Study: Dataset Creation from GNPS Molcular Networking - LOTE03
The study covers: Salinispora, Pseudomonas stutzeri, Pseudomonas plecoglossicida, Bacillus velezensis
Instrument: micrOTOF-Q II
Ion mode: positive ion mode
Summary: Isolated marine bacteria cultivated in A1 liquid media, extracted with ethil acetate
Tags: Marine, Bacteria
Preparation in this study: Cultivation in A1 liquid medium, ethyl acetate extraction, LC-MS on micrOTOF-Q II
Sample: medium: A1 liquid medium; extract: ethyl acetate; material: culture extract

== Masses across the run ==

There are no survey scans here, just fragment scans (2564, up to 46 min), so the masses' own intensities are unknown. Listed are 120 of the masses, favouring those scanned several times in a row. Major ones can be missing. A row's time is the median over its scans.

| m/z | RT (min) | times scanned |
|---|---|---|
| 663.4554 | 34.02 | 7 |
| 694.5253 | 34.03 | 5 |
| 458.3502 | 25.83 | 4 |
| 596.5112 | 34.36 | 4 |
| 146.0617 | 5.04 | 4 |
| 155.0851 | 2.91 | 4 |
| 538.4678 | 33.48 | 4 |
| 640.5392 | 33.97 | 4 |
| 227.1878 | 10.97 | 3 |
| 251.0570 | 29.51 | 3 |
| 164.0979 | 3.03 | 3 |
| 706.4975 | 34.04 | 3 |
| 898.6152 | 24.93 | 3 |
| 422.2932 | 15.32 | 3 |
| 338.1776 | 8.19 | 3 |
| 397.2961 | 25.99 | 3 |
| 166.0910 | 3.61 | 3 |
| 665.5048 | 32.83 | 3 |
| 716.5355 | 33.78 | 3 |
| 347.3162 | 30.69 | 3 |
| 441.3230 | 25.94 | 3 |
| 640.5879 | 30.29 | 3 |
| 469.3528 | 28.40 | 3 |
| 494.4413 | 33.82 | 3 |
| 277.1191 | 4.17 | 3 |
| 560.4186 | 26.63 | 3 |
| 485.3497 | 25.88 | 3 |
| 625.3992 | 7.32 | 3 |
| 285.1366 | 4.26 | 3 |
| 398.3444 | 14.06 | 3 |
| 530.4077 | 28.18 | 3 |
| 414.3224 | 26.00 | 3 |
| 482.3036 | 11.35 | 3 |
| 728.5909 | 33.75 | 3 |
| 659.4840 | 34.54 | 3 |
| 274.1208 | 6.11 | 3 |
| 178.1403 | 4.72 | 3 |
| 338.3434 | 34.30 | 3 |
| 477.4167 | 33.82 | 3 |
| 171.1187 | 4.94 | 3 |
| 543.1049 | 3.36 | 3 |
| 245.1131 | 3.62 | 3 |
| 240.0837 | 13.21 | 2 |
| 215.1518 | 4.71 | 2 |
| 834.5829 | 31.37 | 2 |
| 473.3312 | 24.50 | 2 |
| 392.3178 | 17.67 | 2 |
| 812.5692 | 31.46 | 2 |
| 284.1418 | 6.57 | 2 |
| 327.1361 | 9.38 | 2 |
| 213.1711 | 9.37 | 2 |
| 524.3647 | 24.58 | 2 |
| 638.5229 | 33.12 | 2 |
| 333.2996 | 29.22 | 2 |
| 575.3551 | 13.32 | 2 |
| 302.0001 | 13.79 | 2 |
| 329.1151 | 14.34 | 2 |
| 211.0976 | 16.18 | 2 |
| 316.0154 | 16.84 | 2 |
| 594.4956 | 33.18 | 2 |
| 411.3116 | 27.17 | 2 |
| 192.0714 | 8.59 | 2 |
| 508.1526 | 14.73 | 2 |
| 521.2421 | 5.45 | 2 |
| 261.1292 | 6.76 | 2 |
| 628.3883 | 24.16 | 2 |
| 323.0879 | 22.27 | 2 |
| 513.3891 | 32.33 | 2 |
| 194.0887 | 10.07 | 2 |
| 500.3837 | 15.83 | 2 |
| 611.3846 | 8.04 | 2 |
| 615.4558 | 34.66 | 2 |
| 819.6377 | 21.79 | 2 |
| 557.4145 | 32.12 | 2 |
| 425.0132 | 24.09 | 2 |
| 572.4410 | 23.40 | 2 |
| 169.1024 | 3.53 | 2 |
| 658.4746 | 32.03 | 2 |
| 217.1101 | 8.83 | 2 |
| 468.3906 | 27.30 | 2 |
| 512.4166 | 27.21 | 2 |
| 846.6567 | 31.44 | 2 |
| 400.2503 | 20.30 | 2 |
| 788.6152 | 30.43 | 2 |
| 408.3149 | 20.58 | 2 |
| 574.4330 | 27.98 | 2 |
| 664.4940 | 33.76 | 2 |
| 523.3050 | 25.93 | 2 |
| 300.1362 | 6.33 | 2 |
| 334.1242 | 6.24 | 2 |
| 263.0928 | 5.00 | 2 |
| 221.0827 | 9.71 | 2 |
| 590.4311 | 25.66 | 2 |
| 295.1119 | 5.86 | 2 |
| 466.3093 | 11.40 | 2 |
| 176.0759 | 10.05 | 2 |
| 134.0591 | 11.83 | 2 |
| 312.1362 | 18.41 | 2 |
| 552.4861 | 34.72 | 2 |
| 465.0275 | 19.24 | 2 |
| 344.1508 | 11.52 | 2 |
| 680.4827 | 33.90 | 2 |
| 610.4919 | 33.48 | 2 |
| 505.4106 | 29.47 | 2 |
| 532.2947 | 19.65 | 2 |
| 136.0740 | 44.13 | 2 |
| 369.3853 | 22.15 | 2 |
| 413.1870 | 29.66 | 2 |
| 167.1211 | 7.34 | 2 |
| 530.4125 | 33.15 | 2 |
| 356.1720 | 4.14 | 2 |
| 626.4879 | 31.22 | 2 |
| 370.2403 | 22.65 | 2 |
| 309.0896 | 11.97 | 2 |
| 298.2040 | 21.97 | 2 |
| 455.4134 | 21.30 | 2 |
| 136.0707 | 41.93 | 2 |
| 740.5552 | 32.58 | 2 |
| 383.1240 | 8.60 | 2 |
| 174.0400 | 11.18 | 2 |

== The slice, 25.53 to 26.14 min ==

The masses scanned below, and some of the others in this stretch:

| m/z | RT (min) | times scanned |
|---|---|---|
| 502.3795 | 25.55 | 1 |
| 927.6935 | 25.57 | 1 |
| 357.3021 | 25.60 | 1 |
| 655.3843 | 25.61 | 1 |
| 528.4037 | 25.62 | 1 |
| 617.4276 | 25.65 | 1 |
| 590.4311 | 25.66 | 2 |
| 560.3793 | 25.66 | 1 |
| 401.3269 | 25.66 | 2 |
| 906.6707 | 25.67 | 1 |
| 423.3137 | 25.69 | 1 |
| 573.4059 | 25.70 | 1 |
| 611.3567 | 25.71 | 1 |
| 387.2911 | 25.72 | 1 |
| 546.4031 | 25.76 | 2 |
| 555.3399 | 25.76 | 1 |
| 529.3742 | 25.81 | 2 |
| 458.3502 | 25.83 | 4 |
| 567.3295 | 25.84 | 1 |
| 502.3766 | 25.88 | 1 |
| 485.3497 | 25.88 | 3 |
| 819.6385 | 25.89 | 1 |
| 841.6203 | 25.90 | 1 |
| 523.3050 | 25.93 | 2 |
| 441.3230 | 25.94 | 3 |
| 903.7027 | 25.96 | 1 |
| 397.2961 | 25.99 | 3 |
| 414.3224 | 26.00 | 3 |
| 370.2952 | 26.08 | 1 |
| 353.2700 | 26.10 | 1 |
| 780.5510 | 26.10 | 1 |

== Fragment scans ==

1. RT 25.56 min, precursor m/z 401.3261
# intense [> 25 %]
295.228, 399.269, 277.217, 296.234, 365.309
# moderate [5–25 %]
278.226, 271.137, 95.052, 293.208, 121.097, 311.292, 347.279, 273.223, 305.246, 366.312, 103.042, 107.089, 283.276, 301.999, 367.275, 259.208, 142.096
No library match. No formula scored well.

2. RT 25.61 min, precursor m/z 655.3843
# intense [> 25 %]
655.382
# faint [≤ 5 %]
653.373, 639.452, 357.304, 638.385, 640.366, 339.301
Tentative composition C33H60KO10+. This ion alone may not settle the call.

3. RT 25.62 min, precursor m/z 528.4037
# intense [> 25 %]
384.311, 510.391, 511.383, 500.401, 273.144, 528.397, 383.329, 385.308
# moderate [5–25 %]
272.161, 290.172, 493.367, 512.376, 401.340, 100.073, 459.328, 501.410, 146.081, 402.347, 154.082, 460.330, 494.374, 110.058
Ion C28H54N3O6+, likely [M+H]+ of C28H53N3O6; structure open. (p = 0.81).
Annotated peaks:
- 528.397 precursor
- 510.391 C28H52N3O5+ (loss of H2O)
- 493.367 C28H49N2O5+ (loss of H2O + NH3)
- 402.347 C25H44N3O+
- 384.311 C22H42NO4+ (loss of C6H12N2O2)
- 290.172 C12H24N3O5+
- 273.144 C12H21N2O5+
- 272.161 C12H22N3O4+
- 154.082 C3H12N3O4+
- 146.081 C6H12NO3+

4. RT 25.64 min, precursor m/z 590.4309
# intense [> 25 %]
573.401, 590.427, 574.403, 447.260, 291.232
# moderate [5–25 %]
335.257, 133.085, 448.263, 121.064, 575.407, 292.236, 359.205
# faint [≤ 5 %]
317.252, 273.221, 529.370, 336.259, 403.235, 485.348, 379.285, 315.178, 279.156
Tentative composition C31H60NO9+. (p = 0.57).
Chance of each structure for C31H56O9 [M+NH4]+:
- 0.13 CCCCCCCCCc1ccc(OCCOCCOCCOCCOCCOCCOCCOCCO)cc1
- 0.07 CCCCCCC(C)(C)c1ccc(OCCOCCOCCOCCOCCOCCOCCOCCO)cc1
- 0.80 something else
Annotated peaks:
- 590.427 precursor
- 573.401 C31H57O9+ (loss of NH3)
- 447.260 C22H39O9+ (loss of C9H21N)
- 359.205 C18H31O7+
- 291.232 C19H31O2+
- 121.064 C8H9O+

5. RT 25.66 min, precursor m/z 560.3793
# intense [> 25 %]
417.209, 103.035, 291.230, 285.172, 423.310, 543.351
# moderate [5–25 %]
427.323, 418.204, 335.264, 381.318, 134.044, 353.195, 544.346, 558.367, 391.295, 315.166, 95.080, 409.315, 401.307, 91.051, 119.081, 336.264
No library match. No formula scored well. Mass differences fit NH3 to 543.351. Small ions: 119.081 C4H11N2O2+.

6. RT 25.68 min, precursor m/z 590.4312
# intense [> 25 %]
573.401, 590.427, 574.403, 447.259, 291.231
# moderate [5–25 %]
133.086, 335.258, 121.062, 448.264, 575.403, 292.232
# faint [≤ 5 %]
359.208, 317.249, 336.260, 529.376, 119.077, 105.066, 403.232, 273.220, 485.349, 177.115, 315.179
Tentative composition C31H60NO9+. (p = 0.57).
Chance of each structure for C31H56O9 [M+NH4]+:
- 0.13 CCCCCCCCCc1ccc(OCCOCCOCCOCCOCCOCCOCCOCCO)cc1
- 0.07 CCCCCCC(C)(C)c1ccc(OCCOCCOCCOCCOCCOCCOCCOCCO)cc1
- 0.80 something else
Annotated peaks:
- 590.427 precursor
- 573.401 C31H57O9+ (loss of NH3)
- 447.259 C22H39O9+ (loss of C9H21N)
- 359.208 C18H31O7+
- 291.231 C19H31O2+

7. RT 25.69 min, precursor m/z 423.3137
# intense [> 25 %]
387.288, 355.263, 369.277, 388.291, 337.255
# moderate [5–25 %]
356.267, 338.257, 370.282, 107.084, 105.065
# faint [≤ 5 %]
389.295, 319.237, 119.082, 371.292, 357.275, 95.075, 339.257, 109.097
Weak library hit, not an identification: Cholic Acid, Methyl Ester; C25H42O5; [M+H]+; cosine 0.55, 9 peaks. No formula scored well. Small ions: 105.065 C3H9N2O2+.

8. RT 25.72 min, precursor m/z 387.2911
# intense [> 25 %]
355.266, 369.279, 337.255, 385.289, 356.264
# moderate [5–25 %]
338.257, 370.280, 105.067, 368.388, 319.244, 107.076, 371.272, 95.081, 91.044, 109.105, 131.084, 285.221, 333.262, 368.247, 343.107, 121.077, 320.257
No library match. Ranked ion formulas (unconfirmed): C25H39O3+, score 0.90. If C25H39O3+: fragments: 369.279 C25H37O2+, 355.266 C24H35O2+, 337.255 C24H33O+, 319.244 C24H31+, 285.221 C20H29O+, 131.084 C10H11+. Mass differences fit H2O to 369.279, CH4O to 355.266.

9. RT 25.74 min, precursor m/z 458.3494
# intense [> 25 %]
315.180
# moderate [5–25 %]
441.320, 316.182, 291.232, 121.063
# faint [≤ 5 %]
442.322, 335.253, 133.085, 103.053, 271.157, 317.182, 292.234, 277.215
Ion C25H48NO6+, likely [M+NH4]+ of C25H44O6; structure open. (p = 0.93).
Chance of each structure for C25H44O6 [M+NH4]+:
- 0.26 CCCCCCC(C)(C)c1ccc(OCCOCCOCCOCCOCCO)cc1
- 0.11 CCCCCCCCCc1ccc(OCCOCCOCCOCCOCCO)cc1
- 0.04 CCCCCC(C)(CC)c1ccc(OCCOCCOCCOCCOCCO)cc1
- 0.59 something else
Annotated peaks:
- 441.320 C25H45O6+ (loss of NH3)
- 315.180 C16H27O6+ (loss of C9H21N)

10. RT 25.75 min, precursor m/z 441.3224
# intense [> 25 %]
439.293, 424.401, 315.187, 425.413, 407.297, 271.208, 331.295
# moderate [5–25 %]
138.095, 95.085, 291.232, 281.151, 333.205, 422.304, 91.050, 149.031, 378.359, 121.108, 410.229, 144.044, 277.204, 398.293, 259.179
The ion is C25H45O6+. This ion alone may not settle the call. Much of the strong signal is not assigned to this ion.

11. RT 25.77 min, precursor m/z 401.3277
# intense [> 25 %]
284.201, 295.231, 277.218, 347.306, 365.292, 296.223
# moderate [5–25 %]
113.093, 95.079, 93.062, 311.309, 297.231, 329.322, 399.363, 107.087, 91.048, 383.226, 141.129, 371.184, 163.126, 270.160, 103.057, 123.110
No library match. No formula scored well. Small ions: 141.129 C9H17O+, 107.087 C8H11+.

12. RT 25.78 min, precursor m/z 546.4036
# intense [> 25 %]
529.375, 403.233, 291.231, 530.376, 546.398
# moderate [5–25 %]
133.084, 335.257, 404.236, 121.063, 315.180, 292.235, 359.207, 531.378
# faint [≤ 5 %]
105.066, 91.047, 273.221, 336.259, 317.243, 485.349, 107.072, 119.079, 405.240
Ion C29H56NO8+, likely [M+NH4]+ of C29H52O8; structure open. (p = 0.89). Class: Benzene and substituted derivatives.
Chance of each structure for C29H52O8 [M+NH4]+:
- 0.08 CCCCCCC(C)(C)c1ccc(OCCOCCOCCOCCOCCOCCOCCO)cc1
- 0.05 CCCCCCCCCc1ccc(OCCOCCOCCOCCOCCOCCOCCO)cc1
- 0.87 something else
Annotated peaks:
- 546.398 precursor
- 529.375 C29H53O8+ (loss of NH3)
- 403.233 C20H35O8+ (loss of C9H21N)
- 359.207 C18H31O7+ (loss of C11H25NO)
- 315.180 C16H27O6+
- 291.231 C19H31O2+

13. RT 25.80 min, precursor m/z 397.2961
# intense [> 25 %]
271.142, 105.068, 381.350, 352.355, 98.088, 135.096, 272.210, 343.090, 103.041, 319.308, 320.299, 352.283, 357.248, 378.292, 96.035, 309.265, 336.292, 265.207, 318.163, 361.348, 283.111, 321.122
The ion is C23H41O5+. This ion alone may not settle the call. Much of the strong signal is not assigned to this ion.

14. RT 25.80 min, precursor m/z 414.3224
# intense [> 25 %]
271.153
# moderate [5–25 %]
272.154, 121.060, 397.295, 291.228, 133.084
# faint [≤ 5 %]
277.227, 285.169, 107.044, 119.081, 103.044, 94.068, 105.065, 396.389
[M+NH4]+ of C23H40O5; a weak lead is CCCCCCC(C)(C)c1ccc(OCCOCCOCCOCCO)cc1 or something close to it. (p = 0.51).
Chance of each structure for C23H40O5 [M+NH4]+:
- 0.41 CCCCCCC(C)(C)c1ccc(OCCOCCOCCOCCO)cc1
- 0.59 something else
Annotated peaks:
- 397.295 C23H41O5+ (loss of NH3)
- 271.153 C14H23O5+ (loss of C9H21N)

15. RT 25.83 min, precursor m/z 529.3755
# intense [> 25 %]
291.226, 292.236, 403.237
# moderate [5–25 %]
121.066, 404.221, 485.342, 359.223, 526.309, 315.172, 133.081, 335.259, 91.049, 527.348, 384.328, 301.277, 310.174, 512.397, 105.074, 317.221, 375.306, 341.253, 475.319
Elutes with scan 12, and together they fit one molecule, C29H52O8, as [M+NH4]+ there and [M+H]+ here. So this ion is probably C29H53O8+.

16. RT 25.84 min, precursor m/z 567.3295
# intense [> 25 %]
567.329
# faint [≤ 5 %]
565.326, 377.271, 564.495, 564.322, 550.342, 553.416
Elutes with scan 12, and together they fit one molecule, C29H52O8, as [M+NH4]+ there and [M+K]+ here. So this ion is probably C29H52KO8+.

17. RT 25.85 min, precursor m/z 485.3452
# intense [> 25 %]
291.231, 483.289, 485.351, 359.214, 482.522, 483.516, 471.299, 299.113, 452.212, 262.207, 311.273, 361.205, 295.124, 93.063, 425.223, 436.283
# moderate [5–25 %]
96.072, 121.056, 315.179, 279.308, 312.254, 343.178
Tentative composition C27H49O7+. This ion alone may not settle the call. Much of the strong signal is not assigned to this ion.

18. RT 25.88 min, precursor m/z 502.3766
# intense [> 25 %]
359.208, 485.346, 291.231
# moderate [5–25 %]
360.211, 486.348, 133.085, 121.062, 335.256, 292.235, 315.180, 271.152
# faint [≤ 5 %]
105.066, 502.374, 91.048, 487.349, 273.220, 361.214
Ion C27H52NO7+, likely [M+NH4]+ of C27H48O7; structure open. (p = 0.95).
Chance of each structure for C27H48O7 [M+NH4]+:
- 0.16 CCCCCCC(C)(C)c1ccc(OCCOCCOCCOCCOCCOCCO)cc1
- 0.04 CCCCCCCCCc1ccc(OCCOCCOCCOCCOCCOCCO)cc1
- 0.80 something else
Annotated peaks:
- 502.374 precursor
- 485.346 C27H49O7+ (loss of NH3)
- 359.208 C18H31O7+ (loss of C9H21N)
- 315.180 C16H27O6+ (loss of C11H25NO)
- 271.152 C14H23O5+

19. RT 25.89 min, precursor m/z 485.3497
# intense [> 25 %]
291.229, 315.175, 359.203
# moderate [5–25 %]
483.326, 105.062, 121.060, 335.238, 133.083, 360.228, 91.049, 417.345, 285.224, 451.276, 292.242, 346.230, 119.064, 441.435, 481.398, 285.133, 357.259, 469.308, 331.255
Appears at about the same time as scan 18, and the two masses fit one molecule, C27H48O7, as [M+NH4]+ there and [M+H]+ here. The ion is then C27H49O7+.

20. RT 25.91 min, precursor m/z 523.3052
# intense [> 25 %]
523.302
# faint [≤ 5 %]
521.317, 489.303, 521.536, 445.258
Comes out with scan 18, and the two masses fit one molecule, C27H48O7, as [M+NH4]+ there and [M+K]+ here. The ion is then C27H48KO7+.

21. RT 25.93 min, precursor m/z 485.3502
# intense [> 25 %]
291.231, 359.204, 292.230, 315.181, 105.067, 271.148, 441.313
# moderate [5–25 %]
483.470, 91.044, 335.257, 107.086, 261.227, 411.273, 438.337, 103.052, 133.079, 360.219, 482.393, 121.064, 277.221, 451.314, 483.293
Comes out with scan 18, and together they fit one molecule, C27H48O7, as [M+NH4]+ there and [M+H]+ here. The ion is then C27H49O7+.

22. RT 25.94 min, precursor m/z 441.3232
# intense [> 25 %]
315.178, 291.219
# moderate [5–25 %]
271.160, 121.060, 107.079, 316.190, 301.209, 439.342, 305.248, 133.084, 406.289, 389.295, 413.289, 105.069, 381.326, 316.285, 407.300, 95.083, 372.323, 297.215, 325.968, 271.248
The ion is C25H45O6+. This ion alone may not settle the call.

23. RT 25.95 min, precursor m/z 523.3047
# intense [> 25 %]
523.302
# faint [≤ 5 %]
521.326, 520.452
Appears at about the same time as scan 18, and the two masses fit one molecule, C27H48O7, as [M+NH4]+ there and [M+K]+ here. The ion is then C27H48KO7+.

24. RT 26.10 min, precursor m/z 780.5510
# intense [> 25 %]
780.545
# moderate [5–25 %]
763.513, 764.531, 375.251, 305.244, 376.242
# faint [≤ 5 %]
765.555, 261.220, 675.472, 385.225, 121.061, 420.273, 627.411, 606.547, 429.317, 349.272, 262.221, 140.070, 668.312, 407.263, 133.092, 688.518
Ion C40H78NO13+, likely [M+NH4]+ of C40H74O13; structure open. A better scan would help confirm this. (p = 0.85).
Chance of each structure for C40H74O13 [M+NH4]+:
- 0.11 CCCCCCCCCCc1ccc(OCCOCCOCCOCCOCCOCCOCCOCCOCCOCCOCCOCCO)cc1 (in silico)
- 0.03 CCCCCCCCCc1cc(C)ccc1OCCOCCOCCOCCOCCOCCOCCOCCOCCOCCOCCOCCO
- 0.86 something else
Annotated peaks:
- 780.545 precursor
- 675.472 C36H67O11+ (loss of C4H11NO2)
- 606.547 C38H72NO4+ (loss of C2H6O9)
- 385.225 C20H33O7+
- 375.251 C23H35O4+
- 349.272 C22H37O3+
- 261.220 C18H29O+

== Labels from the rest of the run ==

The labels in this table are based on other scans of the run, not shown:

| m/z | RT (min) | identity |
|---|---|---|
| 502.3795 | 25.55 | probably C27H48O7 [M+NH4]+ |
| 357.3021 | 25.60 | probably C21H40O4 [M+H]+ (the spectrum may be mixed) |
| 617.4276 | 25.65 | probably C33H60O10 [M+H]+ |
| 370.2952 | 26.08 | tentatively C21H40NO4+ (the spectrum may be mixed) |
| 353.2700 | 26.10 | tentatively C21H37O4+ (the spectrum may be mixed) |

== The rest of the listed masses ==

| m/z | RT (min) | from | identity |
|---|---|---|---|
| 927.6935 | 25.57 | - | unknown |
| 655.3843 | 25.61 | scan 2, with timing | probably [M+K]+ of the molecule that gives 617.4276 (C33H60O10) |
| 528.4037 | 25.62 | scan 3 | probably C28H53N3O6 [M+H]+ |
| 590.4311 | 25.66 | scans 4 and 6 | tentatively C31H60NO9+ |
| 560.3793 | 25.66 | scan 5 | unknown |
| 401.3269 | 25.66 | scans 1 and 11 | unknown |
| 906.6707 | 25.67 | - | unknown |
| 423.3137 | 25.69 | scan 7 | unknown |
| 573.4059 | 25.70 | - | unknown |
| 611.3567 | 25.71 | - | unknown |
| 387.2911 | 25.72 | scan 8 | unknown |
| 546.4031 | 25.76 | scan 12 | probably C29H52O8 [M+NH4]+ |
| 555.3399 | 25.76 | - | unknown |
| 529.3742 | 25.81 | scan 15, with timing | probably [M+H]+ of the molecule that gives 546.4031 (C29H52O8) |
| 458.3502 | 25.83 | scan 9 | probably C25H44O6 [M+NH4]+ |
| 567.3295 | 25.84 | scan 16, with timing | probably [M+K]+ of the molecule that gives 546.4031 (C29H52O8) |
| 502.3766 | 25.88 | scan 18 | probably C27H48O7 [M+NH4]+ |
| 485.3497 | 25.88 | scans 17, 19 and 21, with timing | probably [M+H]+ of the molecule that gives 502.3766 (C27H48O7) |
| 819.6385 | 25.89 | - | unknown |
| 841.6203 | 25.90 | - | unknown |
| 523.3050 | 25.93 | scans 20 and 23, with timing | probably [M+K]+ of the molecule that gives 502.3766 (C27H48O7) |
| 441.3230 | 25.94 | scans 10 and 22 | probably C25H45O6+ (the spectrum may be mixed) |
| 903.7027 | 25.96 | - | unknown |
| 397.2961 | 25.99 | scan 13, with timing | probably [M+H]+ of the molecule that gives 414.3224 (tentatively CCCCCCC(C)(C)c1ccc(OCCOCCOCCOCCO)cc1 or an isomer), usually a lab contaminant |
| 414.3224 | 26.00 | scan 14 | tentatively CCCCCCC(C)(C)c1ccc(OCCOCCOCCOCCO)cc1 or an isomer, C23H40O5 [M+NH4]+, usually a lab contaminant |
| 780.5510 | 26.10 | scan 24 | probably C40H74O13 [M+NH4]+ |

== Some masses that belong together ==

- At 25.65 min, 2 masses probably come from one molecule, C33H60O10: 617.4276 [M+H]+ and 655.3843 [M+K]+.
- At 25.76 min, 3 masses probably come from one molecule, C29H52O8: 546.4031 [M+NH4]+, 529.3742 [M+H]+ and 567.3295 [M+K]+.
- At 25.88 min, 3 masses probably come from one molecule, C27H48O7: 502.3766 [M+NH4]+, 485.3497 [M+H]+ and 523.3050 [M+K]+.
- At 26.00 min, 2 masses probably come from one molecule, tentatively CCCCCCC(C)(C)c1ccc(OCCOCCOCCOCCO)cc1 or an isomer (C23H40O5), usually a lab contaminant: 414.3224 [M+NH4]+ and 397.2961 [M+H]+.